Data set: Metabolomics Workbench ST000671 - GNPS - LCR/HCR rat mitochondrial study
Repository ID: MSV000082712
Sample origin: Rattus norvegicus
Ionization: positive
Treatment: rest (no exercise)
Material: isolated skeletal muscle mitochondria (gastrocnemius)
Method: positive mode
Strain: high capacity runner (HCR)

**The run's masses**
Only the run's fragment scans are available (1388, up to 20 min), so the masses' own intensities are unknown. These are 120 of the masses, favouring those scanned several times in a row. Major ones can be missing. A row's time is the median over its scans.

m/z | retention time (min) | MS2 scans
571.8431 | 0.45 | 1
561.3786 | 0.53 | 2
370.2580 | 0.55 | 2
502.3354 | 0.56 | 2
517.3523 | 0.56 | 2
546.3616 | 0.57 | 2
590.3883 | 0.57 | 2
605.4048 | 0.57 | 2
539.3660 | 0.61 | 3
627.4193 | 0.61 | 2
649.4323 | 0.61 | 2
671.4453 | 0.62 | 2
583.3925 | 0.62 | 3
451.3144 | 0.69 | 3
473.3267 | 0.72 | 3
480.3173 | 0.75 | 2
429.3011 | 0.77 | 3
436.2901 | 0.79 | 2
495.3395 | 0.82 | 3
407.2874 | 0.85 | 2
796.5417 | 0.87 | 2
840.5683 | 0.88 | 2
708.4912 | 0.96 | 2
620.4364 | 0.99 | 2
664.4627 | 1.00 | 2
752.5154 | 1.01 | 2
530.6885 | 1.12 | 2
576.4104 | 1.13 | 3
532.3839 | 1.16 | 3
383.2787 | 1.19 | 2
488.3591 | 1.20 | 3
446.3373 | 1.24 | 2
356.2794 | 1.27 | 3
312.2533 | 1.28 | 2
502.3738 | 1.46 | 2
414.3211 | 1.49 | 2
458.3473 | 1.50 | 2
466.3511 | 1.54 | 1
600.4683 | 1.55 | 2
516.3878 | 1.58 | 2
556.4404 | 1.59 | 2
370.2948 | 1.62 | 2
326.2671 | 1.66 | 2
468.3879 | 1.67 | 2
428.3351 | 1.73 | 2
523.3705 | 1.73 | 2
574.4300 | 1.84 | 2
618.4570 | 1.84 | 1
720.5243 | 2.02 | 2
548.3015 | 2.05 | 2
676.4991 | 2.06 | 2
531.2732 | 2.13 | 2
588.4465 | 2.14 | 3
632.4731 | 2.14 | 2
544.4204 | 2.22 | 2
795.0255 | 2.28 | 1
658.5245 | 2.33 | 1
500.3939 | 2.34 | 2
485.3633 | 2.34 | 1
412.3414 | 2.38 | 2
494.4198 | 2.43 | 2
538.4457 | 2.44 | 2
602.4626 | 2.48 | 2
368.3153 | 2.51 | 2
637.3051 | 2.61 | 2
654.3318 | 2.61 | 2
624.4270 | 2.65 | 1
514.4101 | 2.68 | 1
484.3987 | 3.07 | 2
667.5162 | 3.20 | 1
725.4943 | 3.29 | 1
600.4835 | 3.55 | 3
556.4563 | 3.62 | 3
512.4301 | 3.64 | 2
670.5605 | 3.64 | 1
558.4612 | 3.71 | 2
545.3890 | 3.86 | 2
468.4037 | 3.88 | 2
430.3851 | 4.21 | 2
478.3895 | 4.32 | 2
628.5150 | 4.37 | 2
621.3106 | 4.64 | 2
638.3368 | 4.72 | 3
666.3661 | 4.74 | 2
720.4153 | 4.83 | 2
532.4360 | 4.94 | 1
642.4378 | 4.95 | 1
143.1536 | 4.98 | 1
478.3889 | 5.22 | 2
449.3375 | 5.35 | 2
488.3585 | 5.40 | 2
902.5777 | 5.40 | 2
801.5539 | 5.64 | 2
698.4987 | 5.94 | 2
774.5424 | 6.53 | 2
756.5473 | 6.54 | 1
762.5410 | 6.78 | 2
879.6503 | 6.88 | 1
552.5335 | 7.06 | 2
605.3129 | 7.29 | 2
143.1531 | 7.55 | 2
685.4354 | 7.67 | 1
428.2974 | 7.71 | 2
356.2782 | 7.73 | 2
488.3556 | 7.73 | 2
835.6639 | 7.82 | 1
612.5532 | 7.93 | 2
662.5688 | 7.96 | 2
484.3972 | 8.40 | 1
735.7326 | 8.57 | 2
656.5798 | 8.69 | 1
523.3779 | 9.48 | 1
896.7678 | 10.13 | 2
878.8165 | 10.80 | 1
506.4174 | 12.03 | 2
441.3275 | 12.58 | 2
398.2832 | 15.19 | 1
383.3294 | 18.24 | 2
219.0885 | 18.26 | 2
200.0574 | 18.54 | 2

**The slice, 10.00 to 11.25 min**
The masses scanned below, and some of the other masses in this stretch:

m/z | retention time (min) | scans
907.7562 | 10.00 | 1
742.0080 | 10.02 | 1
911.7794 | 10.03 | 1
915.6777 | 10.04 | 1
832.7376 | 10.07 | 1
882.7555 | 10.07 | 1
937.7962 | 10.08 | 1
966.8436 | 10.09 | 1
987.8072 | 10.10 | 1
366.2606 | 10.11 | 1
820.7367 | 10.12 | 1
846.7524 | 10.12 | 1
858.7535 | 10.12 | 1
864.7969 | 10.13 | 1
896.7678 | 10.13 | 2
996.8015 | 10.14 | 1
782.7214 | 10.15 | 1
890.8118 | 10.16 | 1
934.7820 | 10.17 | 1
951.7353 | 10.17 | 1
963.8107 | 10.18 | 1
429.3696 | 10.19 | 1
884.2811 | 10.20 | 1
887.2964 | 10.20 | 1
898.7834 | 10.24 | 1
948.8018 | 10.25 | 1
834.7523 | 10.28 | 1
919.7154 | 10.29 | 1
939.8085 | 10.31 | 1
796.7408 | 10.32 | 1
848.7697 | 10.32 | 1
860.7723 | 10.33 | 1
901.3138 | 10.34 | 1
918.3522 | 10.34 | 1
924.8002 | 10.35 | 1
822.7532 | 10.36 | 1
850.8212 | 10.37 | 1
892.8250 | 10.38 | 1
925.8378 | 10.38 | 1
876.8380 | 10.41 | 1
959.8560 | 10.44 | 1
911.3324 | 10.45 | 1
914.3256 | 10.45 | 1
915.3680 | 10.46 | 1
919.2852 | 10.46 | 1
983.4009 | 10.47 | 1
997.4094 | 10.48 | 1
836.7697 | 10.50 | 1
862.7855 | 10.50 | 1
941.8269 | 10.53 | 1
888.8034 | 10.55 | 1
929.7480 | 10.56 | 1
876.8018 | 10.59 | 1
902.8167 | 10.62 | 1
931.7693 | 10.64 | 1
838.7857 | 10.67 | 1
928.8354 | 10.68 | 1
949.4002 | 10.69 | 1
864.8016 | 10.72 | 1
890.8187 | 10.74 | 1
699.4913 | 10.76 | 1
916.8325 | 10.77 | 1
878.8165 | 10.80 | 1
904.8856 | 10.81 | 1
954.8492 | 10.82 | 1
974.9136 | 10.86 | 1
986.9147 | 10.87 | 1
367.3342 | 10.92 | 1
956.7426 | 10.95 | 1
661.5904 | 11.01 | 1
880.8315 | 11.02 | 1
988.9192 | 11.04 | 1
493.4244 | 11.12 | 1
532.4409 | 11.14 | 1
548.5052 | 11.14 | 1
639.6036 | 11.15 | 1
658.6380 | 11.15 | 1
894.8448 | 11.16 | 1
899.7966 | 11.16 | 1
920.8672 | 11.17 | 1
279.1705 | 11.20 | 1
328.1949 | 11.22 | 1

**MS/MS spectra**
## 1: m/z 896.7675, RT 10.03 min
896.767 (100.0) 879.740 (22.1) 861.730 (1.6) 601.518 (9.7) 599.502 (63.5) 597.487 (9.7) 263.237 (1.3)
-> triacylglycerol; TG 54:6; C57H98O6; [M+NH4]+.
Peak formulas, by exact mass:
- 597.487 C39H65O4+
- 599.502 C39H67O4+
- 601.518 C39H69O4+
- 879.740 C57H99O6+ (loss of NH3)
- 896.767 precursor

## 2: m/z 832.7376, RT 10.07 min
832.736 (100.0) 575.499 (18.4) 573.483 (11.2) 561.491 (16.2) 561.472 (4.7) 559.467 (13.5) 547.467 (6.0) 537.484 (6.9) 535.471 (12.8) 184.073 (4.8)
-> Ion formula C52H98NO6+; adduct and structure open. Likely class: Glycerolipids.
Peak formulas, by exact mass:
- 535.471 C34H63O4+
- 537.484 C34H65O4+
- 547.467 C35H63O4+
- 559.467 C36H63O4+
- 561.491 C36H65O4+
- 573.483 C37H65O4+
- 575.499 C37H67O4+
- 832.736 precursor

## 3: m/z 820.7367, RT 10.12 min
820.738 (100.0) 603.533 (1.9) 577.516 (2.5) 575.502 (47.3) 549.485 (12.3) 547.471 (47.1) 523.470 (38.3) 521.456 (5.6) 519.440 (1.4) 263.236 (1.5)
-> [M+NH4]+ of TG 48:2, C51H94O6 (rule-based lipid annotation).
Peak formulas, by exact mass:
- 521.456 C33H61O4+
- 523.470 C33H63O4+
- 547.471 C35H63O4+
- 549.485 C35H65O4+
- 575.502 C37H67O4+
- 577.516 C37H69O4+
- 820.738 precursor

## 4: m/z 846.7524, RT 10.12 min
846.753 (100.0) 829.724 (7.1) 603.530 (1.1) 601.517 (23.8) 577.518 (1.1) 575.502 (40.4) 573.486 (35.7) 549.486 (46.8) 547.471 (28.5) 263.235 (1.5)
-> Lipid: TG 50:3 (C53H96O6, [M+NH4]+).
Peak formulas, by exact mass:
- 547.471 C35H63O4+
- 549.486 C35H65O4+
- 573.486 C37H65O4+
- 575.502 C37H67O4+
- 601.517 C39H69O4+
- 829.724 C53H97O6+ (loss of NH3)
- 846.753 precursor

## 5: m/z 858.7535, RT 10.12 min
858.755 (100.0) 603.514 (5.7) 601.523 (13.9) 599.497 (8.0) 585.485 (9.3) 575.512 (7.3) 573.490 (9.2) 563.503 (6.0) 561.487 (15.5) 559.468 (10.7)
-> Ion formula C54H100NO6+; adduct and structure open. Likely class: Glycerolipids.
Peak formulas, by exact mass:
- 559.468 C36H63O4+
- 561.487 C36H65O4+
- 563.503 C36H67O4+
- 573.490 C37H65O4+
- 585.485 C38H65O4+
- 601.523 C39H69O4+
- 858.755 precursor

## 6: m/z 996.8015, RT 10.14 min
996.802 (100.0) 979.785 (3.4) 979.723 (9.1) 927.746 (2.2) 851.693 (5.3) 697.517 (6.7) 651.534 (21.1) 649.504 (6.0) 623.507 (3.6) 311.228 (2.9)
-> Ion formula C65H106NO6+; adduct and structure open. Likely class: Glycerolipids.
Peak formulas, by exact mass:
- 651.534 C43H71O4+
- 697.517 C47H69O4+
- 851.693 C58H91O4+ (loss of C7H15NO2)
- 927.746 C61H99O6+ (loss of C4H7N)
- 996.802 precursor

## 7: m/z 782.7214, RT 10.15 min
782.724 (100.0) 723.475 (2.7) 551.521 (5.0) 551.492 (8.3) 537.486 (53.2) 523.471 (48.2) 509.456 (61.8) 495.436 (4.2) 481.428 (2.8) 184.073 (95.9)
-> triacylglycerol; TG 45:0; C48H92O6; [M+NH4]+. Sum composition; the individual chains are not resolved.
Peak formulas, by exact mass:
- 495.436 C31H59O4+
- 509.456 C32H61O4+
- 523.471 C33H63O4+
- 537.486 C34H65O4+
- 782.724 precursor

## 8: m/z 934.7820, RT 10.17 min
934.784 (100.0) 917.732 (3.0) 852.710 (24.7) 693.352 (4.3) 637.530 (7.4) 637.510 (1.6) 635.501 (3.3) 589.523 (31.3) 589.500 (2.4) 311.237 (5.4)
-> Ion formula C60H104NO6+; adduct and structure open. Likely class: Glycerolipids.
Peak formulas, by exact mass:
- 311.237 C22H31O+
- 589.500 C41H65O2+
- 635.501 C42H67O4+
- 852.710 C54H94NO6+ (loss of C6H10)
- 934.784 precursor

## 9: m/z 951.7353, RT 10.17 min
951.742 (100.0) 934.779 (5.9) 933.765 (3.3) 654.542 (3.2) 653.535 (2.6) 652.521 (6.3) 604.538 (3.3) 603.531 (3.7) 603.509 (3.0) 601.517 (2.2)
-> Ion formula probably C61H100NaO6+.

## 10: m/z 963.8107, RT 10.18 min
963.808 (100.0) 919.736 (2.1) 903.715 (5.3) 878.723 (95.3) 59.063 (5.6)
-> Ion formula C61H107N2O6+; adduct and structure open. Another ion of the same compound would help confirm this.
Peak formulas, by exact mass:
- 878.723 C56H96NO6+ (loss of C5H11N)
- 963.808 precursor

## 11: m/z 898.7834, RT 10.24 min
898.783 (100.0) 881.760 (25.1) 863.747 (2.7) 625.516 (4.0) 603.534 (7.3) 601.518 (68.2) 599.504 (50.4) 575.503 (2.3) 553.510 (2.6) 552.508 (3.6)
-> [M+NH4]+ of TG 54:5, C57H100O6 (rule-based lipid annotation).
Peak formulas, by exact mass:
- 599.504 C39H67O4+
- 601.518 C39H69O4+
- 603.534 C39H71O4+
- 625.516 C41H69O4+
- 881.760 C57H101O6+ (loss of NH3)
- 898.783 precursor

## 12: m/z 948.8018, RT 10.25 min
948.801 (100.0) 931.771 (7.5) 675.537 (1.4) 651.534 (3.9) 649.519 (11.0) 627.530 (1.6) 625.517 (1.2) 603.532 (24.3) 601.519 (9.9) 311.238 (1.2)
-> triacylglycerol; TG 58:8; C61H102O6; [M+NH4]+. Only the total of carbons and double bonds is known.
Peak formulas, by exact mass:
- 311.238 C22H31O+
- 601.519 C39H69O4+
- 603.532 C39H71O4+
- 625.517 C41H69O4+
- 627.530 C41H71O4+
- 649.519 C43H69O4+
- 651.534 C43H71O4+
- 675.537 C45H71O4+
- 931.771 C61H103O6+ (loss of NH3)
- 948.801 precursor

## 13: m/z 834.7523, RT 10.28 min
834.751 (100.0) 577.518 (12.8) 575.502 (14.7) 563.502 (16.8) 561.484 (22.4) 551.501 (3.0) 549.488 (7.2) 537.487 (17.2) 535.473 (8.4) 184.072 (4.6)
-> [M+NH4]+ of TG 49:2, C52H96O6 (rule-based lipid annotation).
Peak formulas, by exact mass:
- 535.473 C34H63O4+
- 537.487 C34H65O4+
- 549.488 C35H65O4+
- 551.501 C35H67O4+
- 561.484 C36H65O4+
- 563.502 C36H67O4+
- 575.502 C37H67O4+
- 577.518 C37H69O4+
- 834.751 precursor

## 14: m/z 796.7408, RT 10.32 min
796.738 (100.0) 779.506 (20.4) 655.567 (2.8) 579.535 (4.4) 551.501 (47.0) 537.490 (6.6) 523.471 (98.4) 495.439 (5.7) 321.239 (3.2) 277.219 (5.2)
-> [M+NH4]+ of TG 46:0, C49H94O6 (rule-based lipid annotation). Only the total of carbons and double bonds is known.
Peak formulas, by exact mass:
- 495.439 C31H59O4+
- 523.471 C33H63O4+
- 537.490 C34H65O4+
- 551.501 C35H67O4+
- 579.535 C37H71O4+
- 796.738 precursor

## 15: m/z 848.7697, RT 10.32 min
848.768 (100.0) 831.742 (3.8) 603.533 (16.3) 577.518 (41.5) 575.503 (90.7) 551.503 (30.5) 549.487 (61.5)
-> [M+NH4]+ of TG 50:2, C53H98O6 (rule-based lipid annotation).
Peak formulas, by exact mass:
- 549.487 C35H65O4+
- 551.503 C35H67O4+
- 575.503 C37H67O4+
- 577.518 C37H69O4+
- 603.533 C39H71O4+
- 831.742 C53H99O6+ (loss of NH3)
- 848.768 precursor

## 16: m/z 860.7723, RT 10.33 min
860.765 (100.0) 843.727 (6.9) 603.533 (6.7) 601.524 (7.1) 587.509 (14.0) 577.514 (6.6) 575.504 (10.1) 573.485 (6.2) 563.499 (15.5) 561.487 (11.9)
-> Ion formula C54H102NO6+; adduct and structure open. Likely class: Glycerolipids.
Peak formulas, by exact mass:
- 561.487 C36H65O4+
- 563.499 C36H67O4+
- 573.485 C37H65O4+
- 575.504 C37H67O4+
- 577.514 C37H69O4+
- 603.533 C39H71O4+
- 860.765 precursor

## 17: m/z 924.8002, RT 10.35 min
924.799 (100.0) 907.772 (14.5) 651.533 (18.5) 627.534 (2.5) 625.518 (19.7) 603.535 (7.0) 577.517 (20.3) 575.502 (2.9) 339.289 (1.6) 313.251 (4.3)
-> Lipid: TG 56:6 (C59H102O6, [M+NH4]+).
Peak formulas, by exact mass:
- 313.251 C22H33O+
- 339.289 C21H39O3+
- 575.502 C37H67O4+
- 577.517 C37H69O4+
- 603.535 C39H71O4+
- 625.518 C41H69O4+
- 627.534 C41H71O4+
- 651.533 C43H71O4+
- 907.772 C59H103O6+ (loss of NH3)
- 924.799 precursor

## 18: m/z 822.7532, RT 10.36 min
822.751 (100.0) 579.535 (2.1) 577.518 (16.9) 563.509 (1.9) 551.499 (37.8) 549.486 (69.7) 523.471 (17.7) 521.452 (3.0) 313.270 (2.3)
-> Level 3: TG 48:1 | C51H96O6 | [M+NH4]+.
Peak formulas, by exact mass:
- 521.452 C33H61O4+
- 523.471 C33H63O4+
- 549.486 C35H65O4+
- 551.499 C35H67O4+
- 577.518 C37H69O4+
- 822.751 precursor

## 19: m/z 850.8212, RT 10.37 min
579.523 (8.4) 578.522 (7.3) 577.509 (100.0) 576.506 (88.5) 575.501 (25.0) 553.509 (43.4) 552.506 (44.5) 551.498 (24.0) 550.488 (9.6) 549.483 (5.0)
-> Ion formula probably C54H108NO5+. The call may need more than this one scan. Some main peaks are unassigned, so the spectrum may be mixed.

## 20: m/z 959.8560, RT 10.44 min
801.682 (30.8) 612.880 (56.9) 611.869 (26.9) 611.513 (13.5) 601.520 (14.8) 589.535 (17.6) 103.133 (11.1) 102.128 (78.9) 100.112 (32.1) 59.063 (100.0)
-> Fragments with one fitting formula: 102.128 C6H16N+, 100.112 C6H14N+. No formula scored well. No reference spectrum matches.

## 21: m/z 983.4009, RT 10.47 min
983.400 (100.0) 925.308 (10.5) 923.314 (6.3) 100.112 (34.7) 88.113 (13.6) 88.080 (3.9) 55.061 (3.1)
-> Fragments with one fitting formula: 100.112 C6H14N+, 88.113 C5H14N+. No formula scored well. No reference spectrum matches.

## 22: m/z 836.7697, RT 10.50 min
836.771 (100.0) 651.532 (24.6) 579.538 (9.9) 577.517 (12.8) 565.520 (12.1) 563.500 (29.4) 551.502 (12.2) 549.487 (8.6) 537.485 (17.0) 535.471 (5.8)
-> Lipid: TG 49:1 (C52H98O6, [M+NH4]+).
Peak formulas, by exact mass:
- 535.471 C34H63O4+
- 537.485 C34H65O4+
- 549.487 C35H65O4+
- 551.502 C35H67O4+
- 563.500 C36H67O4+
- 565.520 C36H69O4+
- 577.517 C37H69O4+
- 579.538 C37H71O4+
- 836.771 precursor

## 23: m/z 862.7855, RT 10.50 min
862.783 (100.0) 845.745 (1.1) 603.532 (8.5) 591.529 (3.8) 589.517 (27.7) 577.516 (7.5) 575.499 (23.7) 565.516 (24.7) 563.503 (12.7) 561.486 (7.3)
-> triacylglycerol; TG 51:2; C54H100O6; [M+NH4]+. Only the total of carbons and double bonds is known.
Peak formulas, by exact mass:
- 561.486 C36H65O4+
- 563.503 C36H67O4+
- 565.516 C36H69O4+
- 575.499 C37H67O4+
- 577.516 C37H69O4+
- 589.517 C38H69O4+
- 603.532 C39H71O4+
- 862.783 precursor

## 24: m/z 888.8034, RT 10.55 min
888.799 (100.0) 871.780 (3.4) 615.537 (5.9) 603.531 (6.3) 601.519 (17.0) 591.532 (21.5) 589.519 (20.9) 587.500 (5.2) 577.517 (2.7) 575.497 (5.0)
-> Lipid: TG 53:3 (C56H102O6, [M+NH4]+).
Peak formulas, by exact mass:
- 577.517 C37H69O4+
- 587.500 C38H67O4+
- 589.519 C38H69O4+
- 591.532 C38H71O4+
- 601.519 C39H69O4+
- 603.531 C39H71O4+
- 615.537 C40H71O4+
- 871.780 C56H103O6+ (loss of NH3)
- 888.799 precursor

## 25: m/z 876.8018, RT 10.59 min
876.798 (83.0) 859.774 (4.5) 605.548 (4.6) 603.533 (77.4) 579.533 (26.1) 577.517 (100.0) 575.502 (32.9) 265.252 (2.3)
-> Level 3: TG 52:2 | C55H102O6 | [M+NH4]+.
Peak formulas, by exact mass:
- 575.502 C37H67O4+
- 577.517 C37H69O4+
- 579.533 C37H71O4+
- 603.533 C39H71O4+
- 605.548 C39H73O4+
- 859.774 C55H103O6+ (loss of NH3)
- 876.798 precursor

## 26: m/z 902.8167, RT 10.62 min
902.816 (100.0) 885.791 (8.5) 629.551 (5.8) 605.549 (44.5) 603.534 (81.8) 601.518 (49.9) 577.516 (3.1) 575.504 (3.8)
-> triacylglycerol; TG 54:3; C57H104O6; [M+NH4]+.
Peak formulas, by exact mass:
- 575.504 C37H67O4+
- 601.518 C39H69O4+
- 603.534 C39H71O4+
- 605.549 C39H73O4+
- 629.551 C41H73O4+
- 885.791 C57H105O6+ (loss of NH3)
- 902.816 precursor

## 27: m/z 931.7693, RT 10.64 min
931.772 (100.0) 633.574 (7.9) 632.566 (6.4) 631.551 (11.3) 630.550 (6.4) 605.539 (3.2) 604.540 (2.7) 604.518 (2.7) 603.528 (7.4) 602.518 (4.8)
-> Ion formula C59H104NaO6+; adduct and structure open. Likely class: Glycerolipids. Another ion of the same compound would help confirm this.
Peak formulas, by exact mass:
- 603.528 C37H72NaO4+
- 633.574 C39H78NaO4+
- 931.772 precursor

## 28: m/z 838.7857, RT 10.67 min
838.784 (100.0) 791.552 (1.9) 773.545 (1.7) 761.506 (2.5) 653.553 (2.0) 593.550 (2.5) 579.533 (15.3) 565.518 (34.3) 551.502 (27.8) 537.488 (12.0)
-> Level 3: TG 49:0 | C52H100O6 | [M+NH4]+.
Peak formulas, by exact mass:
- 537.488 C34H65O4+
- 551.502 C35H67O4+
- 565.518 C36H69O4+
- 579.533 C37H71O4+
- 593.550 C38H73O4+
- 838.784 precursor

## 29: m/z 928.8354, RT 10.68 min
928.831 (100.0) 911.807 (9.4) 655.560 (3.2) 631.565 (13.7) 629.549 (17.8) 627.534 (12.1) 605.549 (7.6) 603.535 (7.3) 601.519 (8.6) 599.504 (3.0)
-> triacylglycerol; TG 56:4; C59H106O6; [M+NH4]+.
Peak formulas, by exact mass:
- 599.504 C39H67O4+
- 601.519 C39H69O4+
- 603.535 C39H71O4+
- 605.549 C39H73O4+
- 627.534 C41H71O4+
- 629.549 C41H73O4+
- 631.565 C41H75O4+
- 655.560 C43H75O4+
- 911.807 C59H107O6+ (loss of NH3)
- 928.831 precursor

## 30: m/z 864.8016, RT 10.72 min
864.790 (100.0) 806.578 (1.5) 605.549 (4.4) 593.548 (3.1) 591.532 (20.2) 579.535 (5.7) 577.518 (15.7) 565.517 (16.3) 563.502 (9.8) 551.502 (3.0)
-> Level 3: TG 51:1 | C54H102O6 | [M+NH4]+.
Peak formulas, by exact mass:
- 551.502 C35H67O4+
- 563.502 C36H67O4+
- 565.517 C36H69O4+
- 577.518 C37H69O4+
- 579.535 C37H71O4+
- 591.532 C38H71O4+
- 593.548 C38H73O4+
- 605.549 C39H73O4+

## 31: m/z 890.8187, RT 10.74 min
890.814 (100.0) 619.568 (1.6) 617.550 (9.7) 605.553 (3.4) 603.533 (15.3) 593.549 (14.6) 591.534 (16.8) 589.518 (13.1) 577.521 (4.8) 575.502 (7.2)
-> [M+NH4]+ of TG 53:2, C56H104O6 (rule-based lipid annotation). Sum composition; the individual chains are not resolved.
Peak formulas, by exact mass:
- 575.502 C37H67O4+
- 577.521 C37H69O4+
- 589.518 C38H69O4+
- 591.534 C38H71O4+
- 593.549 C38H73O4+
- 603.533 C39H71O4+
- 605.553 C39H73O4+
- 617.550 C40H73O4+
- 619.568 C40H75O4+
- 890.814 precursor

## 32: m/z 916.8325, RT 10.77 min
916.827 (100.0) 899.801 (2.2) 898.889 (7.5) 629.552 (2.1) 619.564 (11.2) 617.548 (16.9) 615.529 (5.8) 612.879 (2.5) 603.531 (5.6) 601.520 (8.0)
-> [M+NH4]+ of TG 55:3, C58H106O6 (rule-based lipid annotation).
Peak formulas, by exact mass:
- 601.520 C39H69O4+
- 603.531 C39H71O4+
- 615.529 C40H71O4+
- 617.548 C40H73O4+
- 619.564 C40H75O4+
- 629.552 C41H73O4+
- 899.801 C58H107O6+ (loss of NH3)
- 916.827 precursor

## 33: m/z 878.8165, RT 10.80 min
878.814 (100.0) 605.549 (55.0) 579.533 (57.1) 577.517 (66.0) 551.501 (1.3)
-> [M+NH4]+ of TG 52:1, C55H104O6 (rule-based lipid annotation).
Peak formulas, by exact mass:
- 577.517 C37H69O4+
- 579.533 C37H71O4+
- 605.549 C39H73O4+
- 878.814 precursor

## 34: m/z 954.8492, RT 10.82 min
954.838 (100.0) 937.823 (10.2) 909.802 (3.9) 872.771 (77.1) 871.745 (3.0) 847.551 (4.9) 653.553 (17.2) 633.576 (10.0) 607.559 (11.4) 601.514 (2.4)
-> Ion formula probably C61H112NO6+. Likely class: Glycerolipids.
Peak formulas, by exact mass:
- 633.576 C41H77O4+
- 653.553 C43H73O4+
- 872.771 C55H102NO6+ (loss of C6H10)
- 937.823 C61H109O6+ (loss of NH3)
- 954.838 precursor

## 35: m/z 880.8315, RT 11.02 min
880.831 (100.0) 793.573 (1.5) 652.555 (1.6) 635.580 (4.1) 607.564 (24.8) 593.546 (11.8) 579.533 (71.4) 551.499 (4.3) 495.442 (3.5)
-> Lipid: TG 52:0 (C55H106O6, [M+NH4]+).
Peak formulas, by exact mass:
- 495.442 C31H59O4+
- 551.499 C35H67O4+
- 579.533 C37H71O4+
- 593.546 C38H73O4+
- 607.564 C39H75O4+
- 880.831 precursor

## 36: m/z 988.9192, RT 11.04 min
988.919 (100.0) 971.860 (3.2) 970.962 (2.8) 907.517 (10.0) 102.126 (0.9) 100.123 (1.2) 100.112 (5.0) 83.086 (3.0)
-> Fragments with one fitting formula: 100.112 C6H14N+, 83.086 C6H11+. No formula scored well. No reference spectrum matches.

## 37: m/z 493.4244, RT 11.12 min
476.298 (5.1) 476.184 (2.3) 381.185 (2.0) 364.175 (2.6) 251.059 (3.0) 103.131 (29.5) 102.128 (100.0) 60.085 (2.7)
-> Ion formula probably C31H57O4+. May be an in-source fragment.

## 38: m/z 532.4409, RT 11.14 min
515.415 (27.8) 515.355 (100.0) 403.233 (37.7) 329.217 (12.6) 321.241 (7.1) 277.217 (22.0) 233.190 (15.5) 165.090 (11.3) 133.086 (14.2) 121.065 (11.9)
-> Losses from the precursor: NH3 to 515.415. No formula scored well. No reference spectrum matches.

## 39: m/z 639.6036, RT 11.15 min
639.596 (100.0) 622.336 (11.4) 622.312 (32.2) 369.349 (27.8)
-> Ion formula probably C44H79O2+.

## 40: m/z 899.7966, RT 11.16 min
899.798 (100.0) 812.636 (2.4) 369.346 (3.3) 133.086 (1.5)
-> Ion formula probably C56H108NaO6+.

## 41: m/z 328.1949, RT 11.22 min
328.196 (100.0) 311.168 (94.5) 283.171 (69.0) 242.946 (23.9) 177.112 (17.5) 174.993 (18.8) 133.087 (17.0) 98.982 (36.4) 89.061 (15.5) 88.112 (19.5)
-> Losses from the precursor: NH3 to 311.168. Fragments with one fitting formula: 88.112 C5H14N+. No formula scored well. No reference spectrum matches.

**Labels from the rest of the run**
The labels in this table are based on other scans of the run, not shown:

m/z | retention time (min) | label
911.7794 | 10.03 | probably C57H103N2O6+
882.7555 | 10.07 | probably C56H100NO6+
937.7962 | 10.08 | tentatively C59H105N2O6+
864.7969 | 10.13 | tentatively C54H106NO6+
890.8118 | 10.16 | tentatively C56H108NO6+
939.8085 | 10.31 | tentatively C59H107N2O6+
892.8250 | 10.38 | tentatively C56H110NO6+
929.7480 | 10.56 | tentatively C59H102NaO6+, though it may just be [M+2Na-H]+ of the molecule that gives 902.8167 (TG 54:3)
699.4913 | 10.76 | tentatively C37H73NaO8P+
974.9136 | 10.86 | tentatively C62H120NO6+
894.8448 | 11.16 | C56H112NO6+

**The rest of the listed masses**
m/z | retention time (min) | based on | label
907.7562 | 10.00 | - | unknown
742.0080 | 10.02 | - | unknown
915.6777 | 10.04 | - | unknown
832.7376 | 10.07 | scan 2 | C52H98NO6+
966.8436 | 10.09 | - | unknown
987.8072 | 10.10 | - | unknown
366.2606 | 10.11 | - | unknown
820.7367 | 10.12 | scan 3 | TG 48:2, C51H94O6 [M+NH4]+
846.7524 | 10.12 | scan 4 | TG 50:3, C53H96O6 [M+NH4]+
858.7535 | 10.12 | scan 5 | C54H100NO6+
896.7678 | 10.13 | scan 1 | TG 54:6, C57H98O6 [M+NH4]+
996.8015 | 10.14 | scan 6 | C65H106NO6+
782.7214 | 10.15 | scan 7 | TG 45:0, C48H92O6 [M+NH4]+
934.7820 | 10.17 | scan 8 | C60H104NO6+
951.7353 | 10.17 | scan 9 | tentatively C61H100NaO6+
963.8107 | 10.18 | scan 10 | probably C61H107N2O6+
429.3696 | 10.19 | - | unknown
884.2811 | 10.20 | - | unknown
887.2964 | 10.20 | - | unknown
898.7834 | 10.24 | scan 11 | TG 54:5, C57H100O6 [M+NH4]+
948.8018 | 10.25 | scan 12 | TG 58:8, C61H102O6 [M+NH4]+
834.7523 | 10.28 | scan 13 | TG 49:2, C52H96O6 [M+NH4]+
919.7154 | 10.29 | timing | probably [M+K]+ of the molecule that gives 898.7834 (TG 54:5)
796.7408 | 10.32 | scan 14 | TG 46:0, C49H94O6 [M+NH4]+
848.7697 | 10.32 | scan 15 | TG 50:2, C53H98O6 [M+NH4]+
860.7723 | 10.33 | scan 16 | C54H102NO6+
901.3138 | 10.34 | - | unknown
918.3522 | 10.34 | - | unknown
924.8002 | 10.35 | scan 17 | TG 56:6, C59H102O6 [M+NH4]+
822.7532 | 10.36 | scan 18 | TG 48:1, C51H96O6 [M+NH4]+
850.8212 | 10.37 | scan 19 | tentatively C54H108NO5+ (the spectrum may be mixed)
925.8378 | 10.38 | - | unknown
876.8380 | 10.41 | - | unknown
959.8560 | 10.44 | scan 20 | unknown
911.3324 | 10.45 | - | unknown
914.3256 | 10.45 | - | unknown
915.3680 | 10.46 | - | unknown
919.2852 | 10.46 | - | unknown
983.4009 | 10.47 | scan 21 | unknown
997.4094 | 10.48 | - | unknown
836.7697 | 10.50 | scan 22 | TG 49:1, C52H98O6 [M+NH4]+
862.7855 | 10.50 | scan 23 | TG 51:2, C54H100O6 [M+NH4]+
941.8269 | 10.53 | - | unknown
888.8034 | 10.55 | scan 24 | TG 53:3, C56H102O6 [M+NH4]+
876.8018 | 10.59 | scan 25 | TG 52:2, C55H102O6 [M+NH4]+
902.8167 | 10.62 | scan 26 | TG 54:3, C57H104O6 [M+NH4]+
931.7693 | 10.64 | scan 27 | probably C59H104NaO6+
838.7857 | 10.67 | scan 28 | TG 49:0, C52H100O6 [M+NH4]+
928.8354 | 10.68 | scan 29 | TG 56:4, C59H106O6 [M+NH4]+
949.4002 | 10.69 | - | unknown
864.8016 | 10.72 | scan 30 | TG 51:1, C54H102O6 [M+NH4]+
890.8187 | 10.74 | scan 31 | TG 53:2, C56H104O6 [M+NH4]+
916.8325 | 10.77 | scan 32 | TG 55:3, C58H106O6 [M+NH4]+
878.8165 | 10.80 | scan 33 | TG 52:1, C55H104O6 [M+NH4]+
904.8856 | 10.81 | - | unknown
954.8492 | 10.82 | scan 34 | tentatively C61H112NO6+
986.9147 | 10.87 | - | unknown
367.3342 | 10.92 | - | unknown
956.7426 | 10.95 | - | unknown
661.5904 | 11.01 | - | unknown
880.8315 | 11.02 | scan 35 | TG 52:0, C55H106O6 [M+NH4]+
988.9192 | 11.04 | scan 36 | unknown
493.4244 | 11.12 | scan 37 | tentatively C31H57O4+
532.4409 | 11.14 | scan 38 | unknown
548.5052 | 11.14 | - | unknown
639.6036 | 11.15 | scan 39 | tentatively C44H79O2+
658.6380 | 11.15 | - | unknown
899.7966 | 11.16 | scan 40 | tentatively C56H108NaO6+
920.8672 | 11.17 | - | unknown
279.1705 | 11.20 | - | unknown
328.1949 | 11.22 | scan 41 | unknown

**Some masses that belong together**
- At 10.24 min, 2 masses probably come from one molecule, TG 54:5 (C57H100O6): 898.7834 [M+NH4]+ and 919.7154 [M+K]+.